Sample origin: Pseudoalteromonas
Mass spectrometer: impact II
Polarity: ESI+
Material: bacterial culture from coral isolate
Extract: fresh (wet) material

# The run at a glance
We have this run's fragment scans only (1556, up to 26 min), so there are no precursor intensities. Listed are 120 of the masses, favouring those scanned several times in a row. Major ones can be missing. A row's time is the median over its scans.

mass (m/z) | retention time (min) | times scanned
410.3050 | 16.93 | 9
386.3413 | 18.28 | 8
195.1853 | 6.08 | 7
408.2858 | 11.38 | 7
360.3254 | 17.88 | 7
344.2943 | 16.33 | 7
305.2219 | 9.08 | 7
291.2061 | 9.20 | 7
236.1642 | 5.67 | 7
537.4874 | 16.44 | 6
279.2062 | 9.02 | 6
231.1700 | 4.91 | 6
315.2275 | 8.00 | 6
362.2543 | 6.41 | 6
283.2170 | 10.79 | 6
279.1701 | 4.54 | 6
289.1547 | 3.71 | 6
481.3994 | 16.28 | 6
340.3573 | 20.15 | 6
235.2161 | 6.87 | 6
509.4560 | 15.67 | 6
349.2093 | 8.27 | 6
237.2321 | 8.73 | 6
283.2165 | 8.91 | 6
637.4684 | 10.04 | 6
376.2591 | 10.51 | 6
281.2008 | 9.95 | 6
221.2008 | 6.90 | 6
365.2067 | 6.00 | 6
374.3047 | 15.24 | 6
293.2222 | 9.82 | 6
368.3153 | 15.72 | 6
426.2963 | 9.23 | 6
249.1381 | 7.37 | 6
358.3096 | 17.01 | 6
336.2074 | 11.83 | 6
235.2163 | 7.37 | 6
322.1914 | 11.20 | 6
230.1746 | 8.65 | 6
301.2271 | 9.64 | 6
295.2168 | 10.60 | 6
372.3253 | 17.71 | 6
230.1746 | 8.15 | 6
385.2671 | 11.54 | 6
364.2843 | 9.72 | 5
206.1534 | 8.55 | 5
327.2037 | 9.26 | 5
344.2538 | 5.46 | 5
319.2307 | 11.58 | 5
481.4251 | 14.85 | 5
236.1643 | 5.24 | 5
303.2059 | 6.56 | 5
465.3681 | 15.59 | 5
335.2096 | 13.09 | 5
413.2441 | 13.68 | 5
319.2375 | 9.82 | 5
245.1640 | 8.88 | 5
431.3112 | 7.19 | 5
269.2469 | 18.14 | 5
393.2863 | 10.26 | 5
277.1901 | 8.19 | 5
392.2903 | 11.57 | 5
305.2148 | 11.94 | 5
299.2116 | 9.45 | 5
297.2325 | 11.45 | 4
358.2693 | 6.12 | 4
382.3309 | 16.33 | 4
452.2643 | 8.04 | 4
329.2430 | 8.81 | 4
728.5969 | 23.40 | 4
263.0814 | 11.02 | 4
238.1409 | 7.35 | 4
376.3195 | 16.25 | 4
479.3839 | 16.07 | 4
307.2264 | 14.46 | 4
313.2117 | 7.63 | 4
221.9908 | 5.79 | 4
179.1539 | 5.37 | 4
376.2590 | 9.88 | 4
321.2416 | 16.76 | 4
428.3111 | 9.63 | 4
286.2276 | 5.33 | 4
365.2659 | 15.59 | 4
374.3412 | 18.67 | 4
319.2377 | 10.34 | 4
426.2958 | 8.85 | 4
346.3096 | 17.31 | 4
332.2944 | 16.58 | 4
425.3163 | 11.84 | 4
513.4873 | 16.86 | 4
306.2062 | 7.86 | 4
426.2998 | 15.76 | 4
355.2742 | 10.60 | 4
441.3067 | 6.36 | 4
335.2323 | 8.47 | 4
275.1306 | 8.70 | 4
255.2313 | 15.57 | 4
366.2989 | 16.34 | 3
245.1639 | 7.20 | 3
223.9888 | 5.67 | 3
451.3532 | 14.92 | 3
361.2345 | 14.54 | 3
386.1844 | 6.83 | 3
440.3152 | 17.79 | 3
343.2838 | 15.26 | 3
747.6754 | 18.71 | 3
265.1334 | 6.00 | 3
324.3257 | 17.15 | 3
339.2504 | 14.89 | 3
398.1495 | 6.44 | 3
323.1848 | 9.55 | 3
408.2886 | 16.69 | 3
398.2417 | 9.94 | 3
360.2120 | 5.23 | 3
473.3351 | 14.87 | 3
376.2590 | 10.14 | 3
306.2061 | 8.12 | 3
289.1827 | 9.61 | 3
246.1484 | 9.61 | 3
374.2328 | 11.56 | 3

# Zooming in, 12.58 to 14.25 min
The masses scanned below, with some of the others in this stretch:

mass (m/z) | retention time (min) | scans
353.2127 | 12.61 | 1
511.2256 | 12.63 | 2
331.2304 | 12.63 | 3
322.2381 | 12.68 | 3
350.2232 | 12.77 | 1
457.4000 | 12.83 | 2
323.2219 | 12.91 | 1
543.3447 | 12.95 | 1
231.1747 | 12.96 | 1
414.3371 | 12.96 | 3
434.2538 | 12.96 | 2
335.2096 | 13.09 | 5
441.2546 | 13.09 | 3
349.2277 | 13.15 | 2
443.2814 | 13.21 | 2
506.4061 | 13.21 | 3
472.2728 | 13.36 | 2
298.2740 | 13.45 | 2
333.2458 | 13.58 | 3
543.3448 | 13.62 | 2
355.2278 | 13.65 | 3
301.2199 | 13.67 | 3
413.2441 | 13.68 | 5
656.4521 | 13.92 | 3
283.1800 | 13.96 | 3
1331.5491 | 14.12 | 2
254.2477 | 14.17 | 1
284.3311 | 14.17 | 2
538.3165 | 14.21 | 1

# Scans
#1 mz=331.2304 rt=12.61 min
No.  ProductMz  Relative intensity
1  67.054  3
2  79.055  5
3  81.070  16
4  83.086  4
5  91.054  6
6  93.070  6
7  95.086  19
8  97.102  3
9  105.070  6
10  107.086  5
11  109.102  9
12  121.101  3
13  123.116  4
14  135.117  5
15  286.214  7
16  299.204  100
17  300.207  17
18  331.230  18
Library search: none. Formula candidates: C18H35O3S+ 0.74. Assuming C18H35O3S+: fragments: 299.204 C17H31O2S+, 109.102 C8H13+, 105.070 C8H9+, 95.086 C7H11+, 91.054 C7H7+, 81.070 C6H9+. Precursor loses CH4O to 299.204.

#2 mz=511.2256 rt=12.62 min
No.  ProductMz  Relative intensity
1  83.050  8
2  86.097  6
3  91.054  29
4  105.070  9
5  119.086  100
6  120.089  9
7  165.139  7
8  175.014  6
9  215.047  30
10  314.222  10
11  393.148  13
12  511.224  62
Best ion formula, uncertain: C29H36O6P+. A better scan would help confirm this. Estimated probability 0.76.

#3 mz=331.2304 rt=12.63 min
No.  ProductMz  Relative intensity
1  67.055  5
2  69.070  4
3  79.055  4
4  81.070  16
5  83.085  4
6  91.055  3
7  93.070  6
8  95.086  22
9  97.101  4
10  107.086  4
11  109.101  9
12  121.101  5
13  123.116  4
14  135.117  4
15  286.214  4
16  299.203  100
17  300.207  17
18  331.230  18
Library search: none. Formula candidates: C18H35O3S+ 0.14. Precursor loses CH4O to 299.203. Fragments with one fitting formula: 109.101 C8H13+, 95.086 C7H11+, 93.070 C7H9+, 81.070 C6H9+, 67.055 C5H7+.

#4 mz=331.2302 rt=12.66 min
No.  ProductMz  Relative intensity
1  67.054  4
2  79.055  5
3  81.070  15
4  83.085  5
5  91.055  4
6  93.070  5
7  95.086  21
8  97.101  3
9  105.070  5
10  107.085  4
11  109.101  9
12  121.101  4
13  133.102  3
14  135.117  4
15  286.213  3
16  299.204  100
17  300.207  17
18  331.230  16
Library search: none. Formula candidates: C18H35O3S+ 0.78. Assuming C18H35O3S+: assigned ions: 299.204 C17H31O2S+, 95.086 C7H11+, 81.070 C6H9+. Precursor loses CH4O to 299.204.

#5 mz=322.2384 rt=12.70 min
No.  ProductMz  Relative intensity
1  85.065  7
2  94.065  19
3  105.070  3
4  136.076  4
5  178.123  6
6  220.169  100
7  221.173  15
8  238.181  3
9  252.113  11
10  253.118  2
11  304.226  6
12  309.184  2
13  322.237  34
Assigned ions: 220.169 C14H22NO+, 178.123 C11H16NO+, 94.065 C6H8N+, 85.065 C5H9O+. The ion is C19H32NO3+. Estimated probability 0.98.

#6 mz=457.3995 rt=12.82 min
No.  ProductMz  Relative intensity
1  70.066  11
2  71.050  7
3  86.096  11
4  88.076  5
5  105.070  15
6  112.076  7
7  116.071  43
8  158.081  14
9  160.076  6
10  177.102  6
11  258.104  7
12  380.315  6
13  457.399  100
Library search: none. Formula candidates: C26H53N2O4+ 0.72. Top candidate: [M+H]+ of C26H52N2O4. Assuming C26H53N2O4+: peaks explained: 116.071 C5H10NO2+, 105.070 C8H9+.

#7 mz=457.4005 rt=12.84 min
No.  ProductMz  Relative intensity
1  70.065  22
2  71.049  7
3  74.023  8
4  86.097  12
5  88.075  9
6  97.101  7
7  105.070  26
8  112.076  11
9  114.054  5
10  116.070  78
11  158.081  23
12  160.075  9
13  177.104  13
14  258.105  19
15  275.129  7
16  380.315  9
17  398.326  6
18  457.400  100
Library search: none. Formula candidates: C26H53N2O4+ 0.22. Fragments with one fitting formula: 158.081 C7H12NO3+, 116.070 C5H10NO2+, 105.070 C8H9+, 86.097 C5H12N+, 70.065 C4H8N+. Possible markers: 86.097 (leucine or isoleucine immonium), 70.065 (proline immonium).

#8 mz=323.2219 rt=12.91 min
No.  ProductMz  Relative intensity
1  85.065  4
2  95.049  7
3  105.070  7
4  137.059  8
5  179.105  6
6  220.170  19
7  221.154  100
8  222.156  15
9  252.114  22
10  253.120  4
Peaks explained: 221.154 C14H21O2+, 137.059 C8H9O2+, 105.070 C8H9+. Best ion formula, uncertain: C19H31O4+. Estimated probability 0.60.

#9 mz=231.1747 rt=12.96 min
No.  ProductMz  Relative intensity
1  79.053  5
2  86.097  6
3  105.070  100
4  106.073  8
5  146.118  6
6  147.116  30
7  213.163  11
Assigned product ions: 213.163 C16H21+, 147.116 C11H15+, 105.070 C8H9+, 79.053 C6H7+. Best ion formula, uncertain: C16H23O+. Estimated probability 0.71.

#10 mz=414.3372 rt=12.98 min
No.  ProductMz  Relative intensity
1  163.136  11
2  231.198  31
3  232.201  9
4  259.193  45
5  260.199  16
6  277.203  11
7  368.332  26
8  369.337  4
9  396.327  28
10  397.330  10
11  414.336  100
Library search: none. Formula candidates: C27H44NO2+ 0.85. Top candidate: [M+H]+ of C27H43NO2. Assuming C27H44NO2+: assigned ions: 396.327 C27H42NO+, 368.332 C26H42N+. Precursor loses H2O to 396.327, CH2O2 to 368.332.

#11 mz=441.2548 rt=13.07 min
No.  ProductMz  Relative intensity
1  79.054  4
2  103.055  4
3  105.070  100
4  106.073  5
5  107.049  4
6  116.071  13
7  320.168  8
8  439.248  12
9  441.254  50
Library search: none. Formula candidates: C26H34FN2O3+ 0.09. Fragments with one fitting formula: 116.071 C5H10NO2+, 105.070 C8H9+.

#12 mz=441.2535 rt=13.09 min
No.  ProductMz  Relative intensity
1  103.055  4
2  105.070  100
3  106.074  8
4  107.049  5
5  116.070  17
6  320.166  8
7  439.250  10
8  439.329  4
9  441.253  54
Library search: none. Formula candidates: C26H34FN2O3+ 0.19. Fragments with one fitting formula: 116.070 C5H10NO2+, 107.049 C7H7O+, 105.070 C8H9+.

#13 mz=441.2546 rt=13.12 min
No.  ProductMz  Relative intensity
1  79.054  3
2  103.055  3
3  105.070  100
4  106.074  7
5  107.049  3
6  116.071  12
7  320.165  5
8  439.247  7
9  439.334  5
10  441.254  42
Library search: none. Formula candidates: C29H33N2O2+ 0.09. Fragments with one fitting formula: 116.071 C5H10NO2+, 105.070 C8H9+.

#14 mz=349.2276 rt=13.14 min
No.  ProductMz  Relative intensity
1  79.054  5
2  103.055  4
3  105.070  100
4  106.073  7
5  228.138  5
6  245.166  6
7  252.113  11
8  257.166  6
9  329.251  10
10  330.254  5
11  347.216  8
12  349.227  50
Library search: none. No confident formula. Fragments with one fitting formula: 105.070 C8H9+, 79.054 C6H7+.

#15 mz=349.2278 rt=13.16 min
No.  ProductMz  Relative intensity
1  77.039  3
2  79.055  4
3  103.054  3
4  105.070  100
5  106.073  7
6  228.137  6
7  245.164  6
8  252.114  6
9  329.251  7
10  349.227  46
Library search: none. Formula candidates: C23H29N2O+ 0.54. Top candidate: [M+H]+ of C23H28N2O. Fragments with one fitting formula: 105.070 C8H9+.

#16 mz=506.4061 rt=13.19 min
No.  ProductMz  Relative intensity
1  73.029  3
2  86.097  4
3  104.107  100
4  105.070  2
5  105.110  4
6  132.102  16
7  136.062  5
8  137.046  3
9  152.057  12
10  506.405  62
Best ion formula, uncertain: C28H52N5O3+. Another ion of the same compound would help confirm this. Estimated probability 0.52.

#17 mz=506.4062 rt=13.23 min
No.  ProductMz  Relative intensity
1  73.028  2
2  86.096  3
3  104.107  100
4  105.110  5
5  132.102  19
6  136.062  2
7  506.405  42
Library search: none. No confident formula. Fragments with one fitting formula: 132.102 C6H14NO2+, 104.107 C5H14NO+. Possible markers: 104.107 (choline).

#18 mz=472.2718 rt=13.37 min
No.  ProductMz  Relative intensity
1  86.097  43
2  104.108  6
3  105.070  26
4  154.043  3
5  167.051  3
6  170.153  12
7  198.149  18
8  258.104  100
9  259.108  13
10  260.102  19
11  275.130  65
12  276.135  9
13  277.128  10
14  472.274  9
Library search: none. No confident formula. Fragments with one fitting formula: 105.070 C8H9+, 86.097 C5H12N+. Possible markers: 86.097 (leucine or isoleucine immonium).

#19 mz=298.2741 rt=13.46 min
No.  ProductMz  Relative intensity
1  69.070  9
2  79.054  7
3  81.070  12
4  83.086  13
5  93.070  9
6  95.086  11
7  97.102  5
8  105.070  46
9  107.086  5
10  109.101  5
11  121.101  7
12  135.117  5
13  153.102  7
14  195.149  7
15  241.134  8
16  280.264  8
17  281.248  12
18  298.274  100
Peaks explained: 281.248 C18H33O2+, 105.070 C8H9+, 83.086 C6H11+. The ion is C18H36NO2+. Estimated probability 0.95.

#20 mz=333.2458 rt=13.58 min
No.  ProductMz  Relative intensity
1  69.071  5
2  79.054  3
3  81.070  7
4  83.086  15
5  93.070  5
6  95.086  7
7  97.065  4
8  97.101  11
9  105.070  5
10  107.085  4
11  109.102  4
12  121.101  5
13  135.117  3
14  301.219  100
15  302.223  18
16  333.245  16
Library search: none. Formula candidates: C18H37O3S+ 0.77. Top candidate: [M+H]+ of C18H36O3S. Precursor loses CH4O to 301.219. Fragments with one fitting formula: 97.101 C7H13+, 95.086 C7H11+, 83.086 C6H11+, 81.070 C6H9+.

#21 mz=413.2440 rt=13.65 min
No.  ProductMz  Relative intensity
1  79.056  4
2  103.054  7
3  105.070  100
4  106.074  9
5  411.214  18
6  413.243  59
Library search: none. No confident formula. Fragments with one fitting formula: 105.070 C8H9+, 103.054 C8H7+.

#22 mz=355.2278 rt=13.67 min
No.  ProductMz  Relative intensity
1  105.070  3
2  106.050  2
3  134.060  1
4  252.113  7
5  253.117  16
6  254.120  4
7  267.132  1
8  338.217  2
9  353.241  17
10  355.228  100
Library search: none. No confident formula. Fragments with one fitting formula: 106.050 C3H8NO3+, 105.070 C8H9+.

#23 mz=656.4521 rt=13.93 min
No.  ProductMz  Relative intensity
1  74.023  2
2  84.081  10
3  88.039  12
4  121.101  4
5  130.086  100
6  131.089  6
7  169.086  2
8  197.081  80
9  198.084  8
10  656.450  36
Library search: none. No confident formula. Fragments with one fitting formula: 130.086 C6H12NO2+, 88.039 C3H6NO2+, 84.081 C5H10N+.

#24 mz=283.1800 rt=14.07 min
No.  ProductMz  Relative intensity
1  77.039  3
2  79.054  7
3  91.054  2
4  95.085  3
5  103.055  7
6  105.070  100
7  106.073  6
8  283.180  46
Assigned ions: 105.070 C8H9+, 103.055 C8H7+, 79.054 C6H7+. The ion is C18H23N2O+. Estimated probability 0.99.

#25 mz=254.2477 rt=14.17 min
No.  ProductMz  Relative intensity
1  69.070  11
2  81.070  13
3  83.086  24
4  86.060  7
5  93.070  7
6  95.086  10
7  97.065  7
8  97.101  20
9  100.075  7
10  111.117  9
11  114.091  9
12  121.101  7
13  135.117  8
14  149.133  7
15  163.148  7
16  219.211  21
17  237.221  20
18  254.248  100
Assigned product ions: 237.221 C16H29O+, 219.211 C16H27+, 97.101 C7H13+, 83.086 C6H11+, 81.070 C6H9+, 69.070 C5H9+. Ion C16H32NO+, likely [M+H]+ of C16H31NO; structure open. Estimated probability 0.74. Class: Fatty Acyls.

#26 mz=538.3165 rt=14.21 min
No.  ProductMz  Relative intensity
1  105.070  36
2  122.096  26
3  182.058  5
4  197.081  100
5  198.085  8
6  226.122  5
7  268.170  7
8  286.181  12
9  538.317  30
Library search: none. No confident formula. Fragments with one fitting formula: 122.096 C8H12N+, 105.070 C8H9+.

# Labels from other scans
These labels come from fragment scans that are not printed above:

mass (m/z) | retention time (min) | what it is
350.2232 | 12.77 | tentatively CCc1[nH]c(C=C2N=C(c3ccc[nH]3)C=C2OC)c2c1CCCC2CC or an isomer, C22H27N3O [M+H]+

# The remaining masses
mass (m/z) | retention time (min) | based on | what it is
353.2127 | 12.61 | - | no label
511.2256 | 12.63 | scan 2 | tentatively C29H36O6P+
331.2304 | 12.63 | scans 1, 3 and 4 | no label
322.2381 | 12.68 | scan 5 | C19H32NO3+
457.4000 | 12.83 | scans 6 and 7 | no label
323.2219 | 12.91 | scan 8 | tentatively C19H31O4+
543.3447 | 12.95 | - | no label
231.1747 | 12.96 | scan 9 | tentatively C16H23O+
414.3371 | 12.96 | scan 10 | no label
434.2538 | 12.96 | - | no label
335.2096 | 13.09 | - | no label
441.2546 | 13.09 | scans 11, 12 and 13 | no label
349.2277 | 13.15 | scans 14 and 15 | no label
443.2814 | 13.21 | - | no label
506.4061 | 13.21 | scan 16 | tentatively C28H52N5O3+
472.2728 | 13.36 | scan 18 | no label
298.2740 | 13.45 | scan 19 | C18H36NO2+
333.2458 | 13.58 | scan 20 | no label
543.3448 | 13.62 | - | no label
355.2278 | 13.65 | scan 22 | no label
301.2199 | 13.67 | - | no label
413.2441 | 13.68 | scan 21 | no label
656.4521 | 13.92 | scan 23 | no label
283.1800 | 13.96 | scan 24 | C18H23N2O+
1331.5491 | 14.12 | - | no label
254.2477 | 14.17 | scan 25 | probably C16H31NO [M+H]+
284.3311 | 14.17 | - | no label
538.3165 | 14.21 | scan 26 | no label